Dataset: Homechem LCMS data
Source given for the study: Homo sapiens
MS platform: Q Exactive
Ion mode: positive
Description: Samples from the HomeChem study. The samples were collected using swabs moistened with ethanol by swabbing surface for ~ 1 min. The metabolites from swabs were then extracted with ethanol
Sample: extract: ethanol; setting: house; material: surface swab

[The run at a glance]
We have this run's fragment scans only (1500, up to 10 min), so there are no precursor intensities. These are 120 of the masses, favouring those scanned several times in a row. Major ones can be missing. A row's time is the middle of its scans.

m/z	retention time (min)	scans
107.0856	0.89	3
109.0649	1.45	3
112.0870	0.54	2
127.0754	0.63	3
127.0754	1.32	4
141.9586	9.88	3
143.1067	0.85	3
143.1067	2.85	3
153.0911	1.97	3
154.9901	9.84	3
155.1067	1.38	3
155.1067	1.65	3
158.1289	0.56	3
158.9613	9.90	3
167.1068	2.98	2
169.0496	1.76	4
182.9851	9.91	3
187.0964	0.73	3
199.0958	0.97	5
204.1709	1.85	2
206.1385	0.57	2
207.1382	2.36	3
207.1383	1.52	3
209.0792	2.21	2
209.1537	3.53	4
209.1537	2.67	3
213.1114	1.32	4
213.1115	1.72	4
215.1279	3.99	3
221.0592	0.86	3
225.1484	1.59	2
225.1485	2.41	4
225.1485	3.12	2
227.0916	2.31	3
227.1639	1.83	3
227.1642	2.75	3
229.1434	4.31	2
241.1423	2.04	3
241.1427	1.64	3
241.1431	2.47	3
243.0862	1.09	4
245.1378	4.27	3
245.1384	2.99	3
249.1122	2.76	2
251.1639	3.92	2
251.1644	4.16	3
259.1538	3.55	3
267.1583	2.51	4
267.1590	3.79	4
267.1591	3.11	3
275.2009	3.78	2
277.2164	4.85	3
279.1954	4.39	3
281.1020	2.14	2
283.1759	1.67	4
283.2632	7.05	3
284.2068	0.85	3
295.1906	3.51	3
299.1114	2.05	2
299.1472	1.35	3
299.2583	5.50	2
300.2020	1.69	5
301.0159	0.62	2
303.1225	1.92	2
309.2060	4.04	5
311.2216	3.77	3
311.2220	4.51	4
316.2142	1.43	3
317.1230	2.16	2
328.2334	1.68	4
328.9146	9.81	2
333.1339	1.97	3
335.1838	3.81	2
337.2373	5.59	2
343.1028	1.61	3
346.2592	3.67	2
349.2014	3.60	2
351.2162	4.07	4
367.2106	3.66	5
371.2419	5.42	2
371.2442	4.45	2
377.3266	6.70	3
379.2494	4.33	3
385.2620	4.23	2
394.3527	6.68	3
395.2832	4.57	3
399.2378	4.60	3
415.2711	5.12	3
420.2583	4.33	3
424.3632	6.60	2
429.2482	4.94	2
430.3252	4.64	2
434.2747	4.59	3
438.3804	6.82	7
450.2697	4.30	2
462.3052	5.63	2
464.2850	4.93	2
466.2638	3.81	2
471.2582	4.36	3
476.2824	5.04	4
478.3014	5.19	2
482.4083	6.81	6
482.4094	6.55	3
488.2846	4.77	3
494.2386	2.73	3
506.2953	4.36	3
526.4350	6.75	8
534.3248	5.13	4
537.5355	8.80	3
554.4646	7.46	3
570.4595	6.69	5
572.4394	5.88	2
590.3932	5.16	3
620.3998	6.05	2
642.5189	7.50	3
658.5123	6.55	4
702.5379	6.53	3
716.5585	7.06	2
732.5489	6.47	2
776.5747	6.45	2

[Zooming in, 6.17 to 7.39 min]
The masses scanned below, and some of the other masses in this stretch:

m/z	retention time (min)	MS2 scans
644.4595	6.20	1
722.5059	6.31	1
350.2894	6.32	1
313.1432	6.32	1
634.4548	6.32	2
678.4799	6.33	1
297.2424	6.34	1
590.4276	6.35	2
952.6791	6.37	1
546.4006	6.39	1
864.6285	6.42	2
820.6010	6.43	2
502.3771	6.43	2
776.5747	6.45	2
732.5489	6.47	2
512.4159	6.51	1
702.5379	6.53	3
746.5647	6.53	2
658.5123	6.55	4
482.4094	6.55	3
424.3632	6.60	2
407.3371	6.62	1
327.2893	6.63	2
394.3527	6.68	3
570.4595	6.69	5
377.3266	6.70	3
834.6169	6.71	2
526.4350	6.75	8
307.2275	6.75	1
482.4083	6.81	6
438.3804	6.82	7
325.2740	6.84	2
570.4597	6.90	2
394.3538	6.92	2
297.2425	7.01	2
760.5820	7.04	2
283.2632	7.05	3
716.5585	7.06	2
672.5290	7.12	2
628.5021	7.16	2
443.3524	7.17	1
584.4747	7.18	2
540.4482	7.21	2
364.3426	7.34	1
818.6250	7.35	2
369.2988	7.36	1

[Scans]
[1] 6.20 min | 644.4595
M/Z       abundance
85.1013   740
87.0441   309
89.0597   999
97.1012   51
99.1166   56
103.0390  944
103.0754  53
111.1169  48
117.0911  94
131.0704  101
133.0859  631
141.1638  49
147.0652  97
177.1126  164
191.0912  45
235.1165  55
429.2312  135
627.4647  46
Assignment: Likely formula C31H62O12 ([M+NH4]+, ion C31H66NO12+). Confidence 0.98.

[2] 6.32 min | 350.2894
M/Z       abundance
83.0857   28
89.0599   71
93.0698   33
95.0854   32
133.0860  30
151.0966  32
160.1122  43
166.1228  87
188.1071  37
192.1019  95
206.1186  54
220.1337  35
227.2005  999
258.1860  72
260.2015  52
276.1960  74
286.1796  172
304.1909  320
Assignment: Composition C18H40NO5+; not identified further. A better scan would help confirm this. Much of the strong signal is not assigned to this ion.

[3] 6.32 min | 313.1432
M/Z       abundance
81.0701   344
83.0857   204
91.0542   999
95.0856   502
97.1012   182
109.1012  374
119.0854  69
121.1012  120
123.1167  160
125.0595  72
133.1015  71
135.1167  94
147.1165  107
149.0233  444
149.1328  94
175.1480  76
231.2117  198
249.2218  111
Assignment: [M+H]+ of C19H20O4; a weak lead is Benzyl butyl phthalate, CCCCOC(=O)c1ccccc1C(=O)OCc1ccccc1 or something close to it. Confidence 0.62.
Possible structures for C19H20O4 [M+H]+ (probability): Benzyl butyl phthalate, CCCCOC(=O)c1ccccc1C(=O)OCc1ccccc1, p=12%; none of these, p=88%

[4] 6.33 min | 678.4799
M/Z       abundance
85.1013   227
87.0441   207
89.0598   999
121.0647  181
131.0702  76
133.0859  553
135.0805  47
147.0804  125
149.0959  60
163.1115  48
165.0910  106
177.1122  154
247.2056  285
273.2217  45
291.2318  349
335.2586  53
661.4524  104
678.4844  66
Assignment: Precursor loses NH3 to 661.4524. [M+NH4]+ of C35H64O11; a weak lead is CCCCCCCCCc1ccc(OCCOCCOCCOCCOCCOCCOCCOCCOCCOCCO)cc1 or something close to it. Confidence 0.52.
Possible structures for C35H64O11 [M+NH4]+ (probability): CCCCCCCCCc1ccc(OCCOCCOCCOCCOCCOCCOCCOCCOCCOCCO)cc1, p=18%; CCCCCCC(C)(C)c1ccc(OCCOCCOCCOCCOCCOCCOCCOCCOCCOCCO)cc1, p=14%; CC(C)CC(C)CC(C)c1ccc(OCCOCCOCCOCCOCCOCCOCCOCCOCCOCCO)cc1, p=6%; none of these, p=62%

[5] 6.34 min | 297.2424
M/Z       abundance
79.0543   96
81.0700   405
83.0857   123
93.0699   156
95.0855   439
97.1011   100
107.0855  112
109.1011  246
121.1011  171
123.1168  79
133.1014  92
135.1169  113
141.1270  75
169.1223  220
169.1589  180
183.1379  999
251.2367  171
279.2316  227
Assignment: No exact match. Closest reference: FA 18:2 ([M+H-H2O]+ 263.2369), shifted by +34.0055 (+H2O2). That gives C18H33O3+. The scaffold is a hypothesis.

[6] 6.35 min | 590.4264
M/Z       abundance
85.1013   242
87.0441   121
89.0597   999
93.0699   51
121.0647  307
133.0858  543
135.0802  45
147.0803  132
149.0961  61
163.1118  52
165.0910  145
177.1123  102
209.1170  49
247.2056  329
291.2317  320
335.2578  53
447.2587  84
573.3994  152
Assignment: Precursor loses NH3 to 573.3994. [M+NH4]+ of C31H56O9; a weak lead is CCCCCCCCCc1ccc(OCCOCCOCCOCCOCCOCCOCCOCCO)cc1 or something close to it. Confidence 0.52.
Possible structures for C31H56O9 [M+NH4]+ (probability): CCCCCCCCCc1ccc(OCCOCCOCCOCCOCCOCCOCCOCCO)cc1, p=30%; CCCCCCC(C)(C)c1ccc(OCCOCCOCCOCCOCCOCCOCCOCCO)cc1, p=20%; none of these, p=50%

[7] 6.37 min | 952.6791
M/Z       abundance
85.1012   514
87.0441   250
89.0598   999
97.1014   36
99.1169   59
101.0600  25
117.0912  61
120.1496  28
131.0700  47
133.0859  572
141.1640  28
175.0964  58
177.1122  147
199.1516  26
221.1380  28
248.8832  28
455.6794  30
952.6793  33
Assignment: [M+NH4]+ of C46H94O18; a weak lead is CCCCCCCCCCCCOCCOCCOCCOCCOCCOCCOCCOCCOCCOCCOCCOCCOCCOCCOCCOCCOCCO or something close to it. Confidence 0.56.

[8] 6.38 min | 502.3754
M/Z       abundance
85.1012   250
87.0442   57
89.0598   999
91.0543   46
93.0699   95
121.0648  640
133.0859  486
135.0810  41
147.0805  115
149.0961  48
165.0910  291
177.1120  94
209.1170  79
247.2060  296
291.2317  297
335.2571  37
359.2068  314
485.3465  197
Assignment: Likely formula C27H48O7 ([M+NH4]+, ion C27H52NO7+). Confidence 1.00.
Possible structures for C27H48O7 [M+NH4]+ (probability): CCCCCCC(C)(C)c1ccc(OCCOCCOCCOCCOCCOCCO)cc1, p=21%; CCCCCCCCCc1ccc(OCCOCCOCCOCCOCCOCCO)cc1, p=14%; none of these, p=65%

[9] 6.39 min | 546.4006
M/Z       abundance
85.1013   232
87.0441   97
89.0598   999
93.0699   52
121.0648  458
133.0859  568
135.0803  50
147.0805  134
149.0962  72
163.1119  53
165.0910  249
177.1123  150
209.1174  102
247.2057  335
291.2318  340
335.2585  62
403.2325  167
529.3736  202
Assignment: Precursor loses NH3 to 529.3736. [M+NH4]+ of C29H52O8; a weak lead is CCCCCCCCCc1ccc(OCCOCCOCCOCCOCCOCCOCCO)cc1 or something close to it. Confidence 0.52. Likely class: Benzene and substituted derivatives.
Possible structures for C29H52O8 [M+NH4]+ (probability): CCCCCCCCCc1ccc(OCCOCCOCCOCCOCCOCCOCCO)cc1, p=22%; CCCCCCC(C)(C)c1ccc(OCCOCCOCCOCCOCCOCCOCCO)cc1, p=18%; none of these, p=60%

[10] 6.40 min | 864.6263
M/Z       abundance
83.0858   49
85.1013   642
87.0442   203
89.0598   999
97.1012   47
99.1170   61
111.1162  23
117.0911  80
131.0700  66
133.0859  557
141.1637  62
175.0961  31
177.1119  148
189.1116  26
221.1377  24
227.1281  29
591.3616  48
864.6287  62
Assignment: Likely formula C42H86O16 ([M+NH4]+, ion C42H90NO16+). Confidence 0.89.

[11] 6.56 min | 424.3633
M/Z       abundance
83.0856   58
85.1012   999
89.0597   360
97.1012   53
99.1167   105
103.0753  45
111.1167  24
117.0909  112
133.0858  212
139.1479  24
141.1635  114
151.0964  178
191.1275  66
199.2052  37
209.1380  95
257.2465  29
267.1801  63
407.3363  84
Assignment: Likely formula C22H46O6 ([M+NH4]+, ion C22H50NO6+). Confidence 0.98.
Possible structures for C22H46O6 [M+NH4]+ (probability): CCCCCCCCCCOCC(C)OCC(C)OCCOCCOCCO (in silico), p=17%; none of these, p=83%

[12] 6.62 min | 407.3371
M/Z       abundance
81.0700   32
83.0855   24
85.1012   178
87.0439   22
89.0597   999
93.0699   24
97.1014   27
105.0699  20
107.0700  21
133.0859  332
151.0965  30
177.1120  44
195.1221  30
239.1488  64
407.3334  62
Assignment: Elutes with scan 11, and together they fit one molecule, C22H46O6, as [M+NH4]+ there and [M+H]+ here. C22H46O6, [M+H]+: Laureth-5 or an isomer (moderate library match). C(COCCOCCCCCCCCCCCC)OCCOCCOCCO The spectrum does not place double bonds or branches.

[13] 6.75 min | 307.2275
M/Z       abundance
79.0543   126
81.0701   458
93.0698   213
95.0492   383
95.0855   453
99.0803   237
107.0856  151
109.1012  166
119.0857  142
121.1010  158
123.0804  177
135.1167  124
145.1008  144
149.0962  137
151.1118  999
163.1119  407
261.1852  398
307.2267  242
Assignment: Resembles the [M+H-2H2O]+ spectrum of 8-hydroxy-8-(3-octyloxiran-2-yl)octanoic acid (CCCCCCCCC1OC1C(O)CCCCCCC(=O)O, m/z 279.2319); the precursor differs by +CO. Ion formula C19H31O3+. The link is tentative.

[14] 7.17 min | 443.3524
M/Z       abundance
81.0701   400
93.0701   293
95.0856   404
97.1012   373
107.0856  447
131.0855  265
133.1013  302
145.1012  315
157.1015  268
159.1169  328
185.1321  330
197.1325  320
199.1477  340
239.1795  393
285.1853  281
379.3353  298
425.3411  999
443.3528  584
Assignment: Composition C29H47O3+; not identified further. Confidence 0.99.

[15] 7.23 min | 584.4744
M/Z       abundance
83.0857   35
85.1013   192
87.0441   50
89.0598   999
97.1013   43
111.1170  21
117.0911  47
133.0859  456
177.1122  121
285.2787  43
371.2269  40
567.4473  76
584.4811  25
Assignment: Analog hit: Polidocanol | CCCCCCCCCCCCOCCOCCOCCOCCOCCOCCOCCOCCOCCO | [M+NH4]+ | delta -15.9949 | -O. Likely C30H62O9, observed as [M+NH4]+. Suggests one oxygen fewer (a deoxy form). The scaffold is a hypothesis.

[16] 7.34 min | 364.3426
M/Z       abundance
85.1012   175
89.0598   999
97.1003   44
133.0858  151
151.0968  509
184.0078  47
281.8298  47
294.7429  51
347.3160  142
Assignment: Precursor loses NH3 to 347.3160. [M+NH4]+ of C20H42O4; a weak lead is 2-[2-(2-tetradecoxyethoxy)ethoxy]ethanol, CCCCCCCCCCCCCCOCCOCCOCCO or something close to it. Confidence 0.61. Likely class: Organooxygen compounds.

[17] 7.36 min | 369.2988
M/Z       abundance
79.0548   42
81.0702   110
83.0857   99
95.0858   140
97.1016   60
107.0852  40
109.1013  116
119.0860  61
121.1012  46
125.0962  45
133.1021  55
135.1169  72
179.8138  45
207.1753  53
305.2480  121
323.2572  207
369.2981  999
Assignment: Appears at about the same time as scan 16, and together they fit one molecule, C20H42O4, as [M+NH4]+ there and [M+Na]+ here. Without that clue: Composition C22H41O4+; not identified further. Confidence 0.97.

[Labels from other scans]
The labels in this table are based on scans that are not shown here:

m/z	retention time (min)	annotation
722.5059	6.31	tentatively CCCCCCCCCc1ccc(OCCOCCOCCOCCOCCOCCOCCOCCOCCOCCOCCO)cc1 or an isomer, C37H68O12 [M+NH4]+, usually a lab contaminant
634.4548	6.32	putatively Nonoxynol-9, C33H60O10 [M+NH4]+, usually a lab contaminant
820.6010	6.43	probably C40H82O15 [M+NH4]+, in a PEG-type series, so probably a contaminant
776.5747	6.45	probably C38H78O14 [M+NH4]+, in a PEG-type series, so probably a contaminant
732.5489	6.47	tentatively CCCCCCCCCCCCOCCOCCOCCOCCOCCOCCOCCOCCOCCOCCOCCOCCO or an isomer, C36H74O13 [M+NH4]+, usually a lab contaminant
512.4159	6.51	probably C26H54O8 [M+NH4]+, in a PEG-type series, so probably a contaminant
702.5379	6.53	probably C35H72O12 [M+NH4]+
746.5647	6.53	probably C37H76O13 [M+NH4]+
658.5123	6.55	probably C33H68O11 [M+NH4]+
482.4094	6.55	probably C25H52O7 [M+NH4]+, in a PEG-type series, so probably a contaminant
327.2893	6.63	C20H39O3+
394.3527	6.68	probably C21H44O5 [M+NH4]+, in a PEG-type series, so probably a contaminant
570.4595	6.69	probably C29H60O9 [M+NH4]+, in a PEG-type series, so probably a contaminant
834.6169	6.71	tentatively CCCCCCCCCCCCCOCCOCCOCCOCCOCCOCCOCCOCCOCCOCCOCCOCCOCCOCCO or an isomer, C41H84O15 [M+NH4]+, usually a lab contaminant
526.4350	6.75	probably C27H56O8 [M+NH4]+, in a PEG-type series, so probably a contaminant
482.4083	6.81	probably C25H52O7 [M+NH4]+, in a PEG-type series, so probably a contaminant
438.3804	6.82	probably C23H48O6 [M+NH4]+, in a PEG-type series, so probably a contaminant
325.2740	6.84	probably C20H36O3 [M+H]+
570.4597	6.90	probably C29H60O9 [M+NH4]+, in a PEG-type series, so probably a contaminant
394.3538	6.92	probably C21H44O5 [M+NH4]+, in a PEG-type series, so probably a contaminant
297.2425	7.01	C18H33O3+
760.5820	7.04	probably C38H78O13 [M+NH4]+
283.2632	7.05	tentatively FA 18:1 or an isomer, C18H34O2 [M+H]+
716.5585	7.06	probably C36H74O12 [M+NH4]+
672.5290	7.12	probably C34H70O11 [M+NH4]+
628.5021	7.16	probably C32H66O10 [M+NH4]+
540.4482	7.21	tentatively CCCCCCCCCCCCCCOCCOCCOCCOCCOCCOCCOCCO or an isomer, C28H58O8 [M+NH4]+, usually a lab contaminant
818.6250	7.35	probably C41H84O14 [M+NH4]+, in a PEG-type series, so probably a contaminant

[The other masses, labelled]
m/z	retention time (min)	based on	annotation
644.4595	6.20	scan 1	probably C31H62O12 [M+NH4]+
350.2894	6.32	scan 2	probably C18H40NO5+ (the spectrum may be mixed)
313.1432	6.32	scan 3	tentatively Benzyl butyl phthalate or an isomer, C19H20O4 [M+H]+, usually a lab contaminant
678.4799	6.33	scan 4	tentatively CCCCCCCCCc1ccc(OCCOCCOCCOCCOCCOCCOCCOCCOCCOCCO)cc1 or an isomer, C35H64O11 [M+NH4]+, usually a lab contaminant
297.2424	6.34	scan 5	C18H33O3+
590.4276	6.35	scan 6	tentatively CCCCCCCCCc1ccc(OCCOCCOCCOCCOCCOCCOCCOCCO)cc1 or an isomer, C31H56O9 [M+NH4]+, usually a lab contaminant
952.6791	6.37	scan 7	tentatively CCCCCCCCCCCCOCCOCCOCCOCCOCCOCCOCCOCCOCCOCCOCCOCCOCCOCCOCCOCCOCCO or an isomer, C46H94O18 [M+NH4]+, usually a lab contaminant
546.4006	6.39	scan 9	tentatively CCCCCCCCCc1ccc(OCCOCCOCCOCCOCCOCCOCCO)cc1 or an isomer, C29H52O8 [M+NH4]+, usually a lab contaminant
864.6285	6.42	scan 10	probably C42H86O16 [M+NH4]+, in a PEG-type series, so probably a contaminant
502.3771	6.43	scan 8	probably C27H48O7 [M+NH4]+
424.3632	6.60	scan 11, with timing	probably [M+NH4]+ of the molecule that gives 407.3371 (tentatively Laureth-5 or an isomer), usually a lab contaminant
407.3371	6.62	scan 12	tentatively Laureth-5 or an isomer, C22H46O6 [M+H]+, usually a lab contaminant
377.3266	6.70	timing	probably [M+H]+ of the molecule that gives 394.3527 (C21H44O5), in a PEG-type series, so probably a contaminant
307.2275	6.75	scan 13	C19H31O3+
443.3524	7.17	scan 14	C29H47O3+
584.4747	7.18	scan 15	probably C30H62O9 [M+NH4]+
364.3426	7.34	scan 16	tentatively 2-[2-(2-tetradecoxyethoxy)ethoxy]ethanol or an isomer, C20H42O4 [M+NH4]+, usually a lab contaminant
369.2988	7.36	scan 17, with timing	C22H41O4+, though it may just be [M+Na]+ of the molecule that gives 364.3426 (tentatively 2-[2-(2-tetradecoxyethoxy)ethoxy]ethanol or an isomer), usually a lab contaminant

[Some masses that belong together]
- At 6.62 min, 2 masses probably come from one molecule, tentatively Laureth-5 or an isomer (C22H46O6), usually a lab contaminant: 407.3371 [M+H]+ and 424.3632 [M+NH4]+.
- At 6.68 min, 2 masses probably come from one molecule, C21H44O5, in a PEG-type series, so probably a contaminant: 394.3527 [M+NH4]+ and 377.3266 [M+H]+.